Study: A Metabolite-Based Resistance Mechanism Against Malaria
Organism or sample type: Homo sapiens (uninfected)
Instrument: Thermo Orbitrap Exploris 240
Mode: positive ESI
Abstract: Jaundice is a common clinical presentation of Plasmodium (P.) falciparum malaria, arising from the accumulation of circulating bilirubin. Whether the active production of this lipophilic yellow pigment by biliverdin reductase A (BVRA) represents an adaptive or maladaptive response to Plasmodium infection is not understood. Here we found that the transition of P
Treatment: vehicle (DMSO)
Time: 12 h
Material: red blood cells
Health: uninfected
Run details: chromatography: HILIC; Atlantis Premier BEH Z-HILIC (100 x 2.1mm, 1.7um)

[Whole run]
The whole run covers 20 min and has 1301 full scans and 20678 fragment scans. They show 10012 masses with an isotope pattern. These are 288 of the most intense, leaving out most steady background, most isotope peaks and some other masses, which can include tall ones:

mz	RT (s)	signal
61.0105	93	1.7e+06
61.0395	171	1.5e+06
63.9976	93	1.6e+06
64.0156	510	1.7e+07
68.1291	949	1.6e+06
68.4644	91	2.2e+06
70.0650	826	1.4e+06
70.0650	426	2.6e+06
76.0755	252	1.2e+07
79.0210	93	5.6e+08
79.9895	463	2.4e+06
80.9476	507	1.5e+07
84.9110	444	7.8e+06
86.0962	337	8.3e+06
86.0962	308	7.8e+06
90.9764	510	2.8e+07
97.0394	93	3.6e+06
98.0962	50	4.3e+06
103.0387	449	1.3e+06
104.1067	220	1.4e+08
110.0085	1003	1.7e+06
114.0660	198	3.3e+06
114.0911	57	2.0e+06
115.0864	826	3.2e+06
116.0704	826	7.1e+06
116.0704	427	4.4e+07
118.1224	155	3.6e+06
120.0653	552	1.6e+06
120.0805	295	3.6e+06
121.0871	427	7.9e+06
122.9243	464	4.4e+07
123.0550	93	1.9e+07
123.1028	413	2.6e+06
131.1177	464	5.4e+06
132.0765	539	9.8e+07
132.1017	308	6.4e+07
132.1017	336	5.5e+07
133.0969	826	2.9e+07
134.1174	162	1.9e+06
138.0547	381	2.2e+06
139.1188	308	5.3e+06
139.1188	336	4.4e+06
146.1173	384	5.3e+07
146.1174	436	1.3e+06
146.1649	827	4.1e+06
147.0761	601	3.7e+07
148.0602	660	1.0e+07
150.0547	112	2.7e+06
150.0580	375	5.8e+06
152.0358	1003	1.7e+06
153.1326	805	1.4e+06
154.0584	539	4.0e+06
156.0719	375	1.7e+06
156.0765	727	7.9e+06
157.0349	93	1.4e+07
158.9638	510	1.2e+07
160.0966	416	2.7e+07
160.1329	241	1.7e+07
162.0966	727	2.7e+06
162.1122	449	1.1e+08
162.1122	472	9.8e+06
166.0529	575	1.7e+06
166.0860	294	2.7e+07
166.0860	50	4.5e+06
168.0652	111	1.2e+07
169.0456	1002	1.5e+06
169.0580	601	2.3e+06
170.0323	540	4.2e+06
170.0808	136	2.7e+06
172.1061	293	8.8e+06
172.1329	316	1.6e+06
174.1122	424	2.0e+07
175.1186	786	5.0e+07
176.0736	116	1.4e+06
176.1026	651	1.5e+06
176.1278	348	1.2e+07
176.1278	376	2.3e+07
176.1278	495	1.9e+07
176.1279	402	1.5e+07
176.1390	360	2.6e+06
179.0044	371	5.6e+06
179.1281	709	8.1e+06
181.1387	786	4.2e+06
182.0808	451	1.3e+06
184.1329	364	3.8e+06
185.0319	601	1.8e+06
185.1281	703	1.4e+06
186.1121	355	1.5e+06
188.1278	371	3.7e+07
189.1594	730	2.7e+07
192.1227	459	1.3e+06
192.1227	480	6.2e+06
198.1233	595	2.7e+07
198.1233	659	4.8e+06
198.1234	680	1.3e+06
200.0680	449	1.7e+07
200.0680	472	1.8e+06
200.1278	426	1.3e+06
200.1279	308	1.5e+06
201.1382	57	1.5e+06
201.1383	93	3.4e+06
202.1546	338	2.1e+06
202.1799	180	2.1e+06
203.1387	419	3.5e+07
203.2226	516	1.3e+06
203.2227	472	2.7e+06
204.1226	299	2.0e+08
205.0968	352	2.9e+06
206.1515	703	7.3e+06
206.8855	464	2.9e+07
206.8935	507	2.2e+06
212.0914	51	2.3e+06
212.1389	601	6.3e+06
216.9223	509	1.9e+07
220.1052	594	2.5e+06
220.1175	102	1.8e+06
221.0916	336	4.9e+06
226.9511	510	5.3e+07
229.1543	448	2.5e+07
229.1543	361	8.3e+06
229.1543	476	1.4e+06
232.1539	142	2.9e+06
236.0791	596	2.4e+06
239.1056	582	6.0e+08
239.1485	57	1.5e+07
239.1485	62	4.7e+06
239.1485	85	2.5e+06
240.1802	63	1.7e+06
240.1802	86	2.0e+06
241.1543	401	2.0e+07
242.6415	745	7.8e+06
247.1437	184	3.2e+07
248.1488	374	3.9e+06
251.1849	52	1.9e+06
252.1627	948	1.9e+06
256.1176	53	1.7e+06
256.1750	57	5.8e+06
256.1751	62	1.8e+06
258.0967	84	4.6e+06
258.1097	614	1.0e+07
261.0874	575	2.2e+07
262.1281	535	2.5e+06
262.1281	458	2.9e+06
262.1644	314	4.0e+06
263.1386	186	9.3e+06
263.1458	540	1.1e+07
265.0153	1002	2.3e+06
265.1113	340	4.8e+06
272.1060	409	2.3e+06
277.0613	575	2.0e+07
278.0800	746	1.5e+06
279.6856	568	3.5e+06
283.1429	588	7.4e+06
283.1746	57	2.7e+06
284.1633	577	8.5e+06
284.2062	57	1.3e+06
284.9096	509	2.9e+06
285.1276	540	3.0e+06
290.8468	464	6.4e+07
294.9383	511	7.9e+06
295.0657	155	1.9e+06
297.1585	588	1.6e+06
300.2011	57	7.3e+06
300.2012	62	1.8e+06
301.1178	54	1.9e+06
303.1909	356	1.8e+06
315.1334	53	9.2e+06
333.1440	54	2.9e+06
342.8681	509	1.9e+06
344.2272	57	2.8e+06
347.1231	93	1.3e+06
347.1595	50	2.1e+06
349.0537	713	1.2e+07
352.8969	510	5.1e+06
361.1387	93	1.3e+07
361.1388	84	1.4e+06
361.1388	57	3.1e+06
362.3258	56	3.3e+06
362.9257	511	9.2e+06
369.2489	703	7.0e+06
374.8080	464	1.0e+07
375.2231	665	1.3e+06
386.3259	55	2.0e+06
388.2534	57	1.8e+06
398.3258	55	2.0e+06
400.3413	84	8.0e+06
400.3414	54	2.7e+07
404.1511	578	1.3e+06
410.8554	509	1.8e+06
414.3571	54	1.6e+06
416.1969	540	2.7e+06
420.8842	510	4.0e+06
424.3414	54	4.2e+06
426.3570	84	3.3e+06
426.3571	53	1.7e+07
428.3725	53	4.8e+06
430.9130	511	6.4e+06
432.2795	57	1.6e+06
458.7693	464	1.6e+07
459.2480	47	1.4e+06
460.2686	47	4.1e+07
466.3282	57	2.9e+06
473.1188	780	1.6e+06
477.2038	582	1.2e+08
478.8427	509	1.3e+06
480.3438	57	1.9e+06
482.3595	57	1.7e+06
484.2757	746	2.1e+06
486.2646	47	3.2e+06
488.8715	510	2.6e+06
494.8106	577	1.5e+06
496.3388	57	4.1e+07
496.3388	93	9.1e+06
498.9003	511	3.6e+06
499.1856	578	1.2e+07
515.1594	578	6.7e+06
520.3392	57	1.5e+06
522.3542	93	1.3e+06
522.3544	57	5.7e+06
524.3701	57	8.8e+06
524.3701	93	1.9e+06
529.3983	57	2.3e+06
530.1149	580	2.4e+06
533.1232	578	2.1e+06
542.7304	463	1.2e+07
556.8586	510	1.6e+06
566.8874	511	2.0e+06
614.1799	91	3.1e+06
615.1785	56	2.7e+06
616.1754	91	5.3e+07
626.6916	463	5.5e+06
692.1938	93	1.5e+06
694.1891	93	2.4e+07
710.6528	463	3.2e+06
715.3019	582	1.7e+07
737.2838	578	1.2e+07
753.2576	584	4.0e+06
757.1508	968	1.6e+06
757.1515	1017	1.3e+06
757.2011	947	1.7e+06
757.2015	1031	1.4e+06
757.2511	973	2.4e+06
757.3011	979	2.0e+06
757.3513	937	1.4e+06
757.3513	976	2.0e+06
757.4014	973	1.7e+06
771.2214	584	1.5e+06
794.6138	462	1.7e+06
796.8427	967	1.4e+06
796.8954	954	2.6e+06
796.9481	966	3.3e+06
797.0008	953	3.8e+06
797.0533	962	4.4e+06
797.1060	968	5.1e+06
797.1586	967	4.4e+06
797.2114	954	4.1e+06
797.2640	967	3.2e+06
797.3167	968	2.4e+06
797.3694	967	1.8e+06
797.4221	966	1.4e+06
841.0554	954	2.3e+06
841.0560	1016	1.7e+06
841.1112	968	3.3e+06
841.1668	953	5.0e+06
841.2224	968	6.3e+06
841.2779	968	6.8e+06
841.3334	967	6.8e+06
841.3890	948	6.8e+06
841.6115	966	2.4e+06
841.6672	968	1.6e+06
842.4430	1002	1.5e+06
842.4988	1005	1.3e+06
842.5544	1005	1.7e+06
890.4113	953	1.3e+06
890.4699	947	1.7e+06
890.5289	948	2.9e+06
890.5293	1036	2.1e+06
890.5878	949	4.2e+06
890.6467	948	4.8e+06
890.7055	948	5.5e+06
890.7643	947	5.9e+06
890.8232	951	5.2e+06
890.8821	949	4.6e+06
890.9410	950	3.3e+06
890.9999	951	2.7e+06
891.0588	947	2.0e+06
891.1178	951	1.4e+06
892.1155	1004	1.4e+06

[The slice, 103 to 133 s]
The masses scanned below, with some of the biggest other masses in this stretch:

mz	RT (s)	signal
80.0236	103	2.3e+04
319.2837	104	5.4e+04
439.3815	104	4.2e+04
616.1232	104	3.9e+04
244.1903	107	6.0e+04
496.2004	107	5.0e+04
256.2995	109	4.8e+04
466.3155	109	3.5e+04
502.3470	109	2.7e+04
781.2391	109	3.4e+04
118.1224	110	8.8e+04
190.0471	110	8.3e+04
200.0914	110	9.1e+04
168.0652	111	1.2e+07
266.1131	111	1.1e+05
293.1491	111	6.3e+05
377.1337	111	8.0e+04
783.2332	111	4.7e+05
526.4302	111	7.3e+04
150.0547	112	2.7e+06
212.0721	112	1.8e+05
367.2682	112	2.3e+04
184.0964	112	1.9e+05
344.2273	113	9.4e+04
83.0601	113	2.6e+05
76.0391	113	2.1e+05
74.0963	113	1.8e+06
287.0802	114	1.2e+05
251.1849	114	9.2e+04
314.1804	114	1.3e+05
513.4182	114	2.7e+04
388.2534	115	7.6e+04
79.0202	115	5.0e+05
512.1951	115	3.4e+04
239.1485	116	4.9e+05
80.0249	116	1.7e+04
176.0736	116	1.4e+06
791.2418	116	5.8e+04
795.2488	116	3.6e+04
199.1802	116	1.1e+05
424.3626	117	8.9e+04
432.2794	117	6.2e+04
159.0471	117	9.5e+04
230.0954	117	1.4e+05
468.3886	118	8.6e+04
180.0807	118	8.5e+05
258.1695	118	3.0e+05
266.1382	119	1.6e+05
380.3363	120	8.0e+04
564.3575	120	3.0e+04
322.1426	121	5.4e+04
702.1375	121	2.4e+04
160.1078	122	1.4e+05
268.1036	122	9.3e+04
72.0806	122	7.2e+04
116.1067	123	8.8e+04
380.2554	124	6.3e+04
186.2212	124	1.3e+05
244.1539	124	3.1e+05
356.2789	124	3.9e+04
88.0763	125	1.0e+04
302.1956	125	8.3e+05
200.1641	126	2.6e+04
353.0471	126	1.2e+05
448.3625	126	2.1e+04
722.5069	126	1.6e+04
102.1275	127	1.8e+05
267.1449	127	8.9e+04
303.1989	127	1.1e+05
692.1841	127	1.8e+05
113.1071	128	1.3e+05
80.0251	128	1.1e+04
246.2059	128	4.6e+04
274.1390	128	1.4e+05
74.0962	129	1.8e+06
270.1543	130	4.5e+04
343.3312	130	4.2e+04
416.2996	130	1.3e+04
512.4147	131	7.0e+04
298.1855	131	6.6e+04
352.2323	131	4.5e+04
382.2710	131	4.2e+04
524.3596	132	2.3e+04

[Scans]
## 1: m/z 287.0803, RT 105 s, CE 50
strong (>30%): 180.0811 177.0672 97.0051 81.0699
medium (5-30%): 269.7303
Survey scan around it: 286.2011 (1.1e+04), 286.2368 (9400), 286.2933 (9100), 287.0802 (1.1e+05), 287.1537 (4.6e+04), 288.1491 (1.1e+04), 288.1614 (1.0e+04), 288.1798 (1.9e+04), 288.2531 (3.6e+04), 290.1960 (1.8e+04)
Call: Likely formula C9H20O6P2 ([M+H]+, ion C9H21O6P2+). Confidence 0.73.
Structure candidates for C9H20O6P2 [M+H]+, most likely first: 0.40 CCC1(COP(C)(=O)OC)COP(C)(=O)OC1; 0.60 none of these
Fragment ions: m/z 81.0699 C6H9+; m/z 97.0051 CH6O3P+; m/z 177.0672 C7H14O3P+

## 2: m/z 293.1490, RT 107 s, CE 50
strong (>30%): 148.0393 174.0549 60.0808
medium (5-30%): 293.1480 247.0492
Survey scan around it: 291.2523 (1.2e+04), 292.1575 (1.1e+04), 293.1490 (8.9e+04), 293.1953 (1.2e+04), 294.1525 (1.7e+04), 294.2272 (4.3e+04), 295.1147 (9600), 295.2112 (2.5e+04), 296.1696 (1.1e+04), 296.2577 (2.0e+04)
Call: Best ion formula, uncertain: C15H21N2O4+. Confidence 0.76.
Fragment ions: m/z 60.0808 C3H10N+; m/z 148.0393 C8H6NO2+; m/z 174.0549 C10H8NO2+; m/z 293.1480 precursor

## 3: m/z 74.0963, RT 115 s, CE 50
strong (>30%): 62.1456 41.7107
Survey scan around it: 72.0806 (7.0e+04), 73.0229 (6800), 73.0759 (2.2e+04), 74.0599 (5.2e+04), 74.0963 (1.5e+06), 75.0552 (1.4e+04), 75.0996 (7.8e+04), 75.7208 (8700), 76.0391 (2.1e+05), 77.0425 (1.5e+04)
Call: Ion formula C4H12N+; adduct and structure open. A better scan would help confirm this. Some main peaks are unassigned, so the spectrum may be mixed.

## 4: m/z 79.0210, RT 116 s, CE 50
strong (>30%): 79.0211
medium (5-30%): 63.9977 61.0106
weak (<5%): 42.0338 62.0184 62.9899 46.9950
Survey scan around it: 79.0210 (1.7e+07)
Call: [M+H]+ of C2H6OS, probably Dimethyl sulfoxide, C[S+](C)[O-]. Confidence 0.77.
Structure candidates for C2H6OS [M+H]+, most likely first: 0.77 Dimethyl sulfoxide, C[S+](C)[O-]; 0.23 none of these
Fragment ions: m/z 61.0106 C2H5S+; m/z 62.9899 CH3OS+; m/z 79.0211 precursor

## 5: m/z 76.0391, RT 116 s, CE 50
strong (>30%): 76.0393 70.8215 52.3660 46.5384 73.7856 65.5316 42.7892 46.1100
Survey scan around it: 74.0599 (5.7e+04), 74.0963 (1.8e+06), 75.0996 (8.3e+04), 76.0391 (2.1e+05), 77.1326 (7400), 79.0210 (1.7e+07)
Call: Best ion formula, uncertain: C2H6NO2+. A better scan would help confirm this. Some main peaks are unassigned, so the spectrum may be mixed.

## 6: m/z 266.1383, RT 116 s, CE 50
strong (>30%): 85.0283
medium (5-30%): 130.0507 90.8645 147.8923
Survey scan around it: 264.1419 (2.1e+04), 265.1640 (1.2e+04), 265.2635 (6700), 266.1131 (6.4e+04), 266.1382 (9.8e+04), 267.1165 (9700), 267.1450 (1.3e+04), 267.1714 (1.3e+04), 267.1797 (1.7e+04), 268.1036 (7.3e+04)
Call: Best ion formula, uncertain: C14H20NO4+. Confidence 0.89.
Fragment ions: m/z 85.0283 C4H5O2+; m/z 130.0507 C5H8NO3+

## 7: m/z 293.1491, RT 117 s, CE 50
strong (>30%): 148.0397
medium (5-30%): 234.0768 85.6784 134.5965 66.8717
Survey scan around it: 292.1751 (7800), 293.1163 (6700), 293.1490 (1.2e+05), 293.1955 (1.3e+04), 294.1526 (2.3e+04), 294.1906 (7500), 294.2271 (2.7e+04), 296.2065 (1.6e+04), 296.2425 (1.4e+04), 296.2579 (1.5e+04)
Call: Best ion formula, uncertain: C15H21N2O4+. Confidence 0.74.
Fragment ions: m/z 148.0397 C8H6NO2+; m/z 234.0768 C12H12NO4+

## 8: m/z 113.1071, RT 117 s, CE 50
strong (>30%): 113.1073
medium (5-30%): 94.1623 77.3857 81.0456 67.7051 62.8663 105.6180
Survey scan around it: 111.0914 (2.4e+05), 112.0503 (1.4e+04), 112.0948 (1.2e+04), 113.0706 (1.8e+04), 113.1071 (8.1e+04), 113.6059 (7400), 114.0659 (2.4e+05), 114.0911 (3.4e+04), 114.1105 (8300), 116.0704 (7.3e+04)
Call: Ion formula C6H13N2+; adduct and structure open. A better scan would help confirm this.

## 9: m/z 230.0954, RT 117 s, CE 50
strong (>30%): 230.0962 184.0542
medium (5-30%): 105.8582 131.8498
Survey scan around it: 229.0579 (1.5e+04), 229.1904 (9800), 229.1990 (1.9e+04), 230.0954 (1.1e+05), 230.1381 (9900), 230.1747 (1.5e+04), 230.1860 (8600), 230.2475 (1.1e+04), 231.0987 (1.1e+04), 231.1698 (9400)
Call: Best ion formula, uncertain: C9H16N3O2S+. Confidence 0.52.
Fragment ions: m/z 184.0542 C7H10N3OS+; m/z 230.0962 precursor

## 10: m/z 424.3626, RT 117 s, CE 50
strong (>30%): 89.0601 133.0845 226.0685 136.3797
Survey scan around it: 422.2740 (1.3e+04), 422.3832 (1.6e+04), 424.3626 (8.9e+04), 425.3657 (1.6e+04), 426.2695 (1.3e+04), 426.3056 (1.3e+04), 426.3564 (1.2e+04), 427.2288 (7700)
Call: [M+NH4]+ of C22H46O6; probably Laureth-5, CCCCCCCCCCCCOCCOCCOCCOCCOCCO or a near isomer.

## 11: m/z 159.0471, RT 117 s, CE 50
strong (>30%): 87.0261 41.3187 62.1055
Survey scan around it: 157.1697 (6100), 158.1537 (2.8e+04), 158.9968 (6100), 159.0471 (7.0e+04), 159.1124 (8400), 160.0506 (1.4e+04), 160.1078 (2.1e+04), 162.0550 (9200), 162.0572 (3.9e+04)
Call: Ion formula C7H11O2S+; adduct and structure open. A better scan would help confirm this. Some main peaks are unassigned, so the spectrum may be mixed.

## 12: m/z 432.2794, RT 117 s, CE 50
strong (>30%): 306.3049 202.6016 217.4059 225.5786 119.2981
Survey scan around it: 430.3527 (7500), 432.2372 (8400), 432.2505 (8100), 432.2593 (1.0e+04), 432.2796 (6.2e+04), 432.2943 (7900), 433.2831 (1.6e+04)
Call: Best ion formula, uncertain: C18H42NO10+. A better scan would help confirm this. Some main peaks are unassigned, so the spectrum may be mixed.

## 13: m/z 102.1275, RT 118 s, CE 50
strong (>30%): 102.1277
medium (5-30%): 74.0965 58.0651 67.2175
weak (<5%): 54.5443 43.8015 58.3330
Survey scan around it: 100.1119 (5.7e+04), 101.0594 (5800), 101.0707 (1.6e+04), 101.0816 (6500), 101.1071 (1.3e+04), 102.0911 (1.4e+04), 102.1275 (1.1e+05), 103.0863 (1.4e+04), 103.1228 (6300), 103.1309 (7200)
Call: Likely formula C6H15N ([M+H]+, ion C6H16N+). Confidence 0.91. Class: Organonitrogen compounds.
Structure candidates for C6H15N [M+H]+, most likely first: 0.45 Triethylamine, CCN(CC)CC; 0.55 none of these
Fragment ions: m/z 58.0651 C3H8N+; m/z 74.0965 C4H12N+; m/z 102.1277 precursor

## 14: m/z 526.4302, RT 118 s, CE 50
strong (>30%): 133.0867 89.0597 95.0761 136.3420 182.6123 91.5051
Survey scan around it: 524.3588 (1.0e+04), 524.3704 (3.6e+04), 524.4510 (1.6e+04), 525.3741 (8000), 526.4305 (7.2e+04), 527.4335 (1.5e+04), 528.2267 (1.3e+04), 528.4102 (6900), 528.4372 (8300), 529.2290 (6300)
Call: Best ion formula, uncertain: C27H60NO8+. Some main peaks are unassigned, so the spectrum may be mixed.

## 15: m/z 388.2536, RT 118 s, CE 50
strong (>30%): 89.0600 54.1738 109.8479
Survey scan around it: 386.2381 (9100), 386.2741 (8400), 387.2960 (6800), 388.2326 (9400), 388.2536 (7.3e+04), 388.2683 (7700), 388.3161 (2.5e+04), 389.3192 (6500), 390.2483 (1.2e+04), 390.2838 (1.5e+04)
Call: Best ion formula, uncertain: C16H38NO9+. A better scan would help confirm this. Some main peaks are unassigned, so the spectrum may be mixed.

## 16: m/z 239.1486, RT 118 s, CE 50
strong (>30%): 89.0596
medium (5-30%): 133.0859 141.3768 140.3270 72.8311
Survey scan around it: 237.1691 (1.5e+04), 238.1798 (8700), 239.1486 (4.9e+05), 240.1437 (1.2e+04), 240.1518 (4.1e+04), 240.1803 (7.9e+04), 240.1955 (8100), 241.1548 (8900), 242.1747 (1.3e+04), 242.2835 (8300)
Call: Ion formula C10H23O6+; adduct and structure open. A better scan would help confirm this. Confidence 0.96.
Structure candidates for C10H22O6 [M+H]+, most likely first: 0.45 pentaethylene glycol, OCCOCCOCCOCCOCCO; 0.55 none of these
Fragment ions: m/z 89.0596 C4H9O2+; m/z 133.0859 C6H13O3+

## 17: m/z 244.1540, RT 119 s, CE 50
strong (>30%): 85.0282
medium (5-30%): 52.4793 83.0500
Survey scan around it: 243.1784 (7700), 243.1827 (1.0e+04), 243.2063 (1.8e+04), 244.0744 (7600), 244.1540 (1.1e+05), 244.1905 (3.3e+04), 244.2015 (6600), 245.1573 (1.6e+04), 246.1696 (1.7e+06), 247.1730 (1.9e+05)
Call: Ion formula C12H22NO4+; adduct and structure open. Confidence 0.99.
Fragment ions: m/z 83.0500 C5H7O+; m/z 85.0282 C4H5O2+

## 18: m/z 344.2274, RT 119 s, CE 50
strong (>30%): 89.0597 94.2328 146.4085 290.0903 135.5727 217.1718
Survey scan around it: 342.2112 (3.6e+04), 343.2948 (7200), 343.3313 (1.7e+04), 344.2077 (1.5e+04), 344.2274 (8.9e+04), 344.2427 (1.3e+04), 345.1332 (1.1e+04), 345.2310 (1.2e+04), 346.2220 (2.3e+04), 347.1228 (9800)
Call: [M+NH4]+ of C14H30O8; best candidate, uncertain: heptaethylene glycol, OCCOCCOCCOCCOCCOCCOCCO. Some main peaks are unassigned, so the spectrum may be mixed.

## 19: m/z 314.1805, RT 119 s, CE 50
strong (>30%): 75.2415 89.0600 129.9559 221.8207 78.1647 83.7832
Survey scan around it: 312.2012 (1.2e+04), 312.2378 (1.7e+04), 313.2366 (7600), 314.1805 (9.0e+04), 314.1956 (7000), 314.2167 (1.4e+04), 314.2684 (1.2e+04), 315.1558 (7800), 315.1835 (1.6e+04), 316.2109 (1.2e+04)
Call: Best ion formula, uncertain: C12H28NO8+. A better scan would help confirm this. Some main peaks are unassigned, so the spectrum may be mixed.

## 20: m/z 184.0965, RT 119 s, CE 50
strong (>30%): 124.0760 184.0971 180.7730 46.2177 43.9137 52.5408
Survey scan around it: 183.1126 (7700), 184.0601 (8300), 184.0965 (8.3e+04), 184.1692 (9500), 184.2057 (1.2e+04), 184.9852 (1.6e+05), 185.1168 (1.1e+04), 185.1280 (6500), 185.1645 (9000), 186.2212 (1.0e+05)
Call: Ion formula C9H14NO3+; adduct and structure open. A better scan would help confirm this. Some main peaks are unassigned, so the spectrum may be mixed.

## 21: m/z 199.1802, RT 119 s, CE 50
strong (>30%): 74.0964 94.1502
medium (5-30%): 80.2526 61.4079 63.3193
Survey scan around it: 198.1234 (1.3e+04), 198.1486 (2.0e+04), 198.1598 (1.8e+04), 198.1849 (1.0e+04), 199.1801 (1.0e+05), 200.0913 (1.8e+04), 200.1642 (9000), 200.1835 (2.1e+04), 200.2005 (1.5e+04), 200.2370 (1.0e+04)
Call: Ion formula C11H23N2O+; adduct and structure open. A better scan would help confirm this. Some main peaks are unassigned, so the spectrum may be mixed.

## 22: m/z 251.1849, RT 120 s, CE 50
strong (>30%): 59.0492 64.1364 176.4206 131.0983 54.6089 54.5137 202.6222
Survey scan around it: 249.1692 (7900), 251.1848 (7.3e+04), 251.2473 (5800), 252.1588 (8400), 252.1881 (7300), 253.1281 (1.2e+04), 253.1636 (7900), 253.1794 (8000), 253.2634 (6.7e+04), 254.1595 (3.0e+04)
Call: Ion formula C12H27O5+; adduct and structure open. A better scan would help confirm this. Some main peaks are unassigned, so the spectrum may be mixed.

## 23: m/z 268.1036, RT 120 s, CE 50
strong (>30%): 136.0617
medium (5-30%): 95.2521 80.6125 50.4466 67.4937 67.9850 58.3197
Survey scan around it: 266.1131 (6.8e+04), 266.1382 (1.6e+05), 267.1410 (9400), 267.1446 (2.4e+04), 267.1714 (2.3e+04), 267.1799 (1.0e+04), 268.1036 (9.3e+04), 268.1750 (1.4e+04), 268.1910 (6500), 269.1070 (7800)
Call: Ion formula C10H14N5O4+; adduct and structure open. A better scan would help confirm this. Confidence 0.95.
Structure candidates for C10H13N5O4 [M+H]+, most likely first: 0.12 2-(hydroxymethyl)-5-(2-imino-1H-purin-9-yl)oxolane-3,4-diol, N=c1nc2c(c[nH]1)ncn2C1OC(CO)C(O)C1O; 0.05 Adenosine, Nc1ncnc2c1ncn2C1OC(CO)C(O)C1O; 0.03 Nc1nncc2c1ncn2C1OC(CO)C(O)C1O; 0.80 none of these
Fragment ions: m/z 136.0617 C5H6N5+

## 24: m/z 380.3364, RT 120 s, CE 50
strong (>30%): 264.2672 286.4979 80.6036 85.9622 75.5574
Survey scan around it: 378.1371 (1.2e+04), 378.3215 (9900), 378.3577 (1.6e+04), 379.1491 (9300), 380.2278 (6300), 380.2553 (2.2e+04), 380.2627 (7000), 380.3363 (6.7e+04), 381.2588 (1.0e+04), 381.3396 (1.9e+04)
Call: Best ion formula, uncertain: C20H46NO5+. A better scan would help confirm this. Some main peaks are unassigned, so the spectrum may be mixed.

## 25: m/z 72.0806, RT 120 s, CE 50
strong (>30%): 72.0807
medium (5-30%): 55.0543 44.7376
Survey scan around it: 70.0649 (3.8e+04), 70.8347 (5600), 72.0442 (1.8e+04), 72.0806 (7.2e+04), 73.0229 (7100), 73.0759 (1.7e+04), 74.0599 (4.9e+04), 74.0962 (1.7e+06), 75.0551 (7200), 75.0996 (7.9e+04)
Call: Ion formula C4H10N+; adduct and structure open. A better scan would help confirm this. Confidence 0.98.
Fragment ions: m/z 55.0543 C4H7+; m/z 72.0807 precursor

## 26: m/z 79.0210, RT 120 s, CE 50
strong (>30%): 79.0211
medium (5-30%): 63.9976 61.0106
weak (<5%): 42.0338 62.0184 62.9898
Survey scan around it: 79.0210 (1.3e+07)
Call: [M+H]+ of C2H6OS, probably Dimethyl sulfoxide, C[S+](C)[O-]. Confidence 0.89.
Structure candidates for C2H6OS [M+H]+, most likely first: 0.89 Dimethyl sulfoxide, C[S+](C)[O-]; 0.11 none of these
Fragment ions: m/z 61.0106 C2H5S+; m/z 79.0211 precursor

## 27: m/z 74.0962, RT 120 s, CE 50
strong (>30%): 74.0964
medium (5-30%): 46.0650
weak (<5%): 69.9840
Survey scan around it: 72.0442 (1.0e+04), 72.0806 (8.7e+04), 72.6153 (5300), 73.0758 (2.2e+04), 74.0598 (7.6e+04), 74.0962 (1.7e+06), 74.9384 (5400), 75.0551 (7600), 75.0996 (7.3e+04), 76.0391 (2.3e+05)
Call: Ion formula C4H12N+; adduct and structure open. Confidence 0.98. Class: Organonitrogen compounds. A better scan would help confirm this.
Fragment ions: m/z 46.0650 C2H8N+; m/z 74.0964 precursor

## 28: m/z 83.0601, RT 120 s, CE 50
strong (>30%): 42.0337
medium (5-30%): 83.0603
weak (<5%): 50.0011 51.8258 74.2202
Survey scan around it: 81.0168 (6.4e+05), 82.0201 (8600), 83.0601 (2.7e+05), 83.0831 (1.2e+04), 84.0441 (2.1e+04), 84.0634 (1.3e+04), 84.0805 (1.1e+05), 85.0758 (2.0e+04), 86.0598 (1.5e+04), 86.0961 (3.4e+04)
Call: Ion formula C4H7N2+; adduct and structure open. A better scan would help confirm this. Confidence 0.98.
Fragment ions: m/z 42.0337 C2H4N+; m/z 83.0603 precursor

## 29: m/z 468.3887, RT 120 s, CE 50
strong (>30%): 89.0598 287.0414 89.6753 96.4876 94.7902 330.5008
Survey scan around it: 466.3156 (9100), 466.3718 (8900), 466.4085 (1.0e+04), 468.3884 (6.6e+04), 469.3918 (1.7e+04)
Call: Best ion formula, uncertain: C24H54NO7+. A better scan would help confirm this. Some main peaks are unassigned, so the spectrum may be mixed.

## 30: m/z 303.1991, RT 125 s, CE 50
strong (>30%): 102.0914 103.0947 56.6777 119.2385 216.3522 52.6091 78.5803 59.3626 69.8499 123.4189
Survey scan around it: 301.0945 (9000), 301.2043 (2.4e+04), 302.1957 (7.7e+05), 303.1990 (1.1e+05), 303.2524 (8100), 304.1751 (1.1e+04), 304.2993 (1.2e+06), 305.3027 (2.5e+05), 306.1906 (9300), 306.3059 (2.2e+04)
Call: Ion formula C15H28NO5+; adduct and structure open. What was isolated is the M+1 isotope of that ion.

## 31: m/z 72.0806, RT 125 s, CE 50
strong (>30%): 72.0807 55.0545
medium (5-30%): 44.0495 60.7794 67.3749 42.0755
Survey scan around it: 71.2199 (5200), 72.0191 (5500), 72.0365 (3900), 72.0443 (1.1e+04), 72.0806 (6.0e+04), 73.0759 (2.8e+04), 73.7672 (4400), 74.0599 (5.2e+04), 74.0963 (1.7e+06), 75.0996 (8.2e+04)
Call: Likely formula C4H9N ([M+H]+, ion C4H10N+). Confidence 0.88.
Structure candidates for C4H9N [M+H]+, most likely first: 0.18 Pyrrolidine, C1CCNC1; 0.03 butan-1-imine, CCCC=N; 0.79 none of these
Fragment ions: m/z 44.0495 C2H6N+; m/z 55.0545 C4H7+; m/z 72.0807 precursor

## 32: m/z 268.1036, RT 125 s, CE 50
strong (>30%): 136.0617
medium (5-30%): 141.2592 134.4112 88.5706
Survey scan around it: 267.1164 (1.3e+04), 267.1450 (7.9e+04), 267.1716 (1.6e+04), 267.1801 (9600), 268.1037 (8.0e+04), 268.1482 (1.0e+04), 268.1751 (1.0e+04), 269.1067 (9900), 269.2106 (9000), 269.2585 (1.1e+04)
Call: Ion formula C10H14N5O4+; adduct and structure open. A better scan would help confirm this. Confidence 0.94.
Structure candidates for C10H13N5O4 [M+H]+, most likely first: 0.17 2-(hydroxymethyl)-5-(2-imino-1H-purin-9-yl)oxolane-3,4-diol, N=c1nc2c(c[nH]1)ncn2C1OC(CO)C(O)C1O; 0.04 Adenosine, Nc1ncnc2c1ncn2C1OC(CO)C(O)C1O; 0.04 2-(6-aminopurin-9-yl)oxane-3,4,5-triol, Nc1ncnc2c1ncn2C1OCC(O)C(O)C1O; 0.75 none of these
Fragment ions: m/z 136.0617 C5H6N5+

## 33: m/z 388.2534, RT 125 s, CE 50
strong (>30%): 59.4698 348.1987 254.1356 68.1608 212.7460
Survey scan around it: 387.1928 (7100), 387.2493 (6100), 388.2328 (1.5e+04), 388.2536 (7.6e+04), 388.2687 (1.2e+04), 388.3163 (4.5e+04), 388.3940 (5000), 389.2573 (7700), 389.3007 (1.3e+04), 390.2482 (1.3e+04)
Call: Best ion formula, uncertain: C16H38NO9+. A better scan would help confirm this. Some main peaks are unassigned, so the spectrum may be mixed. The spectrum may be mixed.

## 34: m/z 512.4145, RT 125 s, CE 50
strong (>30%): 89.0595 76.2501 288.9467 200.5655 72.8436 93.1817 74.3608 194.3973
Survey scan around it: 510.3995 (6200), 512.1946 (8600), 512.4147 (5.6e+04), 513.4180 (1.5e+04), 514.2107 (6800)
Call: Best ion formula, uncertain: C26H58NO8+. A better scan would help confirm this. Some main peaks are unassigned, so the spectrum may be mixed.

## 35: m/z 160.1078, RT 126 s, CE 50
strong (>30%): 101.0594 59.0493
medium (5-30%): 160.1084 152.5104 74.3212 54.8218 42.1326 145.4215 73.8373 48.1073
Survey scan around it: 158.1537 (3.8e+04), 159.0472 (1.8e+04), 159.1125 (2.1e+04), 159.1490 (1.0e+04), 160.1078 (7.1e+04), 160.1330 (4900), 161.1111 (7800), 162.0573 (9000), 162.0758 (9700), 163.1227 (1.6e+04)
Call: Likely formula C6H13N3O2 ([M+H]+, ion C6H14N3O2+).

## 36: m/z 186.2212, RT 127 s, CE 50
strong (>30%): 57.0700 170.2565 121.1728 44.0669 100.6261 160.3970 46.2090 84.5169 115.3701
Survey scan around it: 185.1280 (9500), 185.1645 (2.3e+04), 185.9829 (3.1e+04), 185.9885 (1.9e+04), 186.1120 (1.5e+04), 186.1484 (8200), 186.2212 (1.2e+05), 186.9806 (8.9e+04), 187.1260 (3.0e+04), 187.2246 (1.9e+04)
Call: Ion formula C12H28N+; adduct and structure open. A better scan would help confirm this. Some main peaks are unassigned, so the spectrum may be mixed.

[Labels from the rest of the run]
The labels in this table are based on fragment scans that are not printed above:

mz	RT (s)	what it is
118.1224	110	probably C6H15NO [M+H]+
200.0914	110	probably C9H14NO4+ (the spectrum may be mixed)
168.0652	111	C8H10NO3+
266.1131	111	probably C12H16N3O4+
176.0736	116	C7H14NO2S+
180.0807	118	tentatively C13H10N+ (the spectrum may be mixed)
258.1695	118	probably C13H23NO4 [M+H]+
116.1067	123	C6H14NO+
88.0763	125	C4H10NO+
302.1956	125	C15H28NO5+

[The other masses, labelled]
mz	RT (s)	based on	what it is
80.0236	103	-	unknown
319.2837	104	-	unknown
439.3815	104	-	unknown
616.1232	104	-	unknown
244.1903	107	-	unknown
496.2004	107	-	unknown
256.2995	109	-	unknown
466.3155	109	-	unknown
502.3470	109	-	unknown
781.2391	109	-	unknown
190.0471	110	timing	probably [M+Na]+ of the molecule that gives 168.0652 (C8H9NO3)
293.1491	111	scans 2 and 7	tentatively C15H21N2O4+
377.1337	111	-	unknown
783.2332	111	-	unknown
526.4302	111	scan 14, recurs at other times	tentatively C27H60NO8+ (the spectrum may be mixed) (perhaps background, or a peak's tail)
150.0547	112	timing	probably [M+H-H2O]+ of the molecule that gives 168.0652 (C8H9NO3)
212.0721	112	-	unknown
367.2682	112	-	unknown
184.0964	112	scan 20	probably C9H14NO3+ (the spectrum may be mixed)
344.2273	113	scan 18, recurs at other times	tentatively heptaethylene glycol, C14H30O8 [M+NH4]+ (the spectrum may be mixed), usually a lab contaminant (perhaps background, or a peak's tail)
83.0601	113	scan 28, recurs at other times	probably C4H7N2+ (perhaps background, or a peak's tail)
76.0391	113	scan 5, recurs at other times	tentatively C2H6NO2+ (the spectrum may be mixed) (perhaps background, or a peak's tail)
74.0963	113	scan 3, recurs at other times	probably C4H12N+ (the spectrum may be mixed) (perhaps background, or a peak's tail)
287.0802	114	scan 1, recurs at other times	probably C9H20O6P2 [M+H]+ (perhaps background, or a peak's tail)
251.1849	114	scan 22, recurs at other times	probably C12H27O5+ (the spectrum may be mixed) (perhaps background, or a peak's tail)
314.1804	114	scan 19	tentatively C12H28NO8+ (the spectrum may be mixed)
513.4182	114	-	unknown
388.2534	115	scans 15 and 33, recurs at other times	tentatively C16H38NO9+ (the spectrum may be mixed) (perhaps background, or a peak's tail)
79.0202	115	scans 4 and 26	likely Dimethyl sulfoxide, C2H6OS [M+H]+, usually a lab contaminant
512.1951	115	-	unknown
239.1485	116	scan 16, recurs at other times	probably C10H23O6+ (perhaps background, or a peak's tail)
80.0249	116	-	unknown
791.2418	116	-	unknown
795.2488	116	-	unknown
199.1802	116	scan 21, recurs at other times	probably C11H23N2O+ (the spectrum may be mixed) (perhaps background, or a peak's tail)
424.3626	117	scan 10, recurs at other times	likely Laureth-5 or an isomer, C22H46O6 [M+NH4]+, usually a lab contaminant (perhaps background, or a peak's tail)
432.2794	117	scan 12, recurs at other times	tentatively C18H42NO10+ (the spectrum may be mixed) (perhaps background, or a peak's tail)
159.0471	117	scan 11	probably C7H11O2S+ (the spectrum may be mixed)
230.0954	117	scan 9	tentatively C9H16N3O2S+
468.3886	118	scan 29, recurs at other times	tentatively C24H54NO7+ (the spectrum may be mixed) (perhaps background, or a peak's tail)
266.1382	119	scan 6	tentatively C14H20NO4+
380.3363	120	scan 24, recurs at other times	tentatively C20H46NO5+ (the spectrum may be mixed) (perhaps background, or a peak's tail)
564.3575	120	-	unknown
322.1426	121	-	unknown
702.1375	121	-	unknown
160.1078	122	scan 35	probably C6H13N3O2 [M+H]+
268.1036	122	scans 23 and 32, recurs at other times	probably C10H14N5O4+ (perhaps background, or a peak's tail)
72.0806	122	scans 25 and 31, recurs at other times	probably C4H9N [M+H]+ (perhaps background, or a peak's tail)
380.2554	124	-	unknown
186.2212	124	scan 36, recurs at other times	probably C12H28N+ (the spectrum may be mixed) (perhaps background, or a peak's tail)
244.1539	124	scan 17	C12H22NO4+
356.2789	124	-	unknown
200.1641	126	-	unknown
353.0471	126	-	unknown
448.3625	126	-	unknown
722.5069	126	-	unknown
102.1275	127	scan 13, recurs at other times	probably C6H15N [M+H]+ (perhaps background, or a peak's tail)
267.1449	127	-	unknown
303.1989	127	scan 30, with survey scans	probably an isotope peak of 302.1956
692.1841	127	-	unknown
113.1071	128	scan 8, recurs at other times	probably C6H13N2+ (perhaps background, or a peak's tail)
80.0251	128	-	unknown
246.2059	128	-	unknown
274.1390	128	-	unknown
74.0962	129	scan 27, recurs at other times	probably C4H12N+ (perhaps background, or a peak's tail)
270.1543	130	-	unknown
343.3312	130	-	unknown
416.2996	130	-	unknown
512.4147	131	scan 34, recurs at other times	tentatively C26H58NO8+ (the spectrum may be mixed) (perhaps background, or a peak's tail)
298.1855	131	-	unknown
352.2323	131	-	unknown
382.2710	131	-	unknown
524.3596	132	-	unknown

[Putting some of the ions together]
- At 111 s, 3 masses probably come from one molecule, C8H9NO3: 168.0652 [M+H]+, 190.0471 [M+Na]+ and 150.0547 [M+H-H2O]+.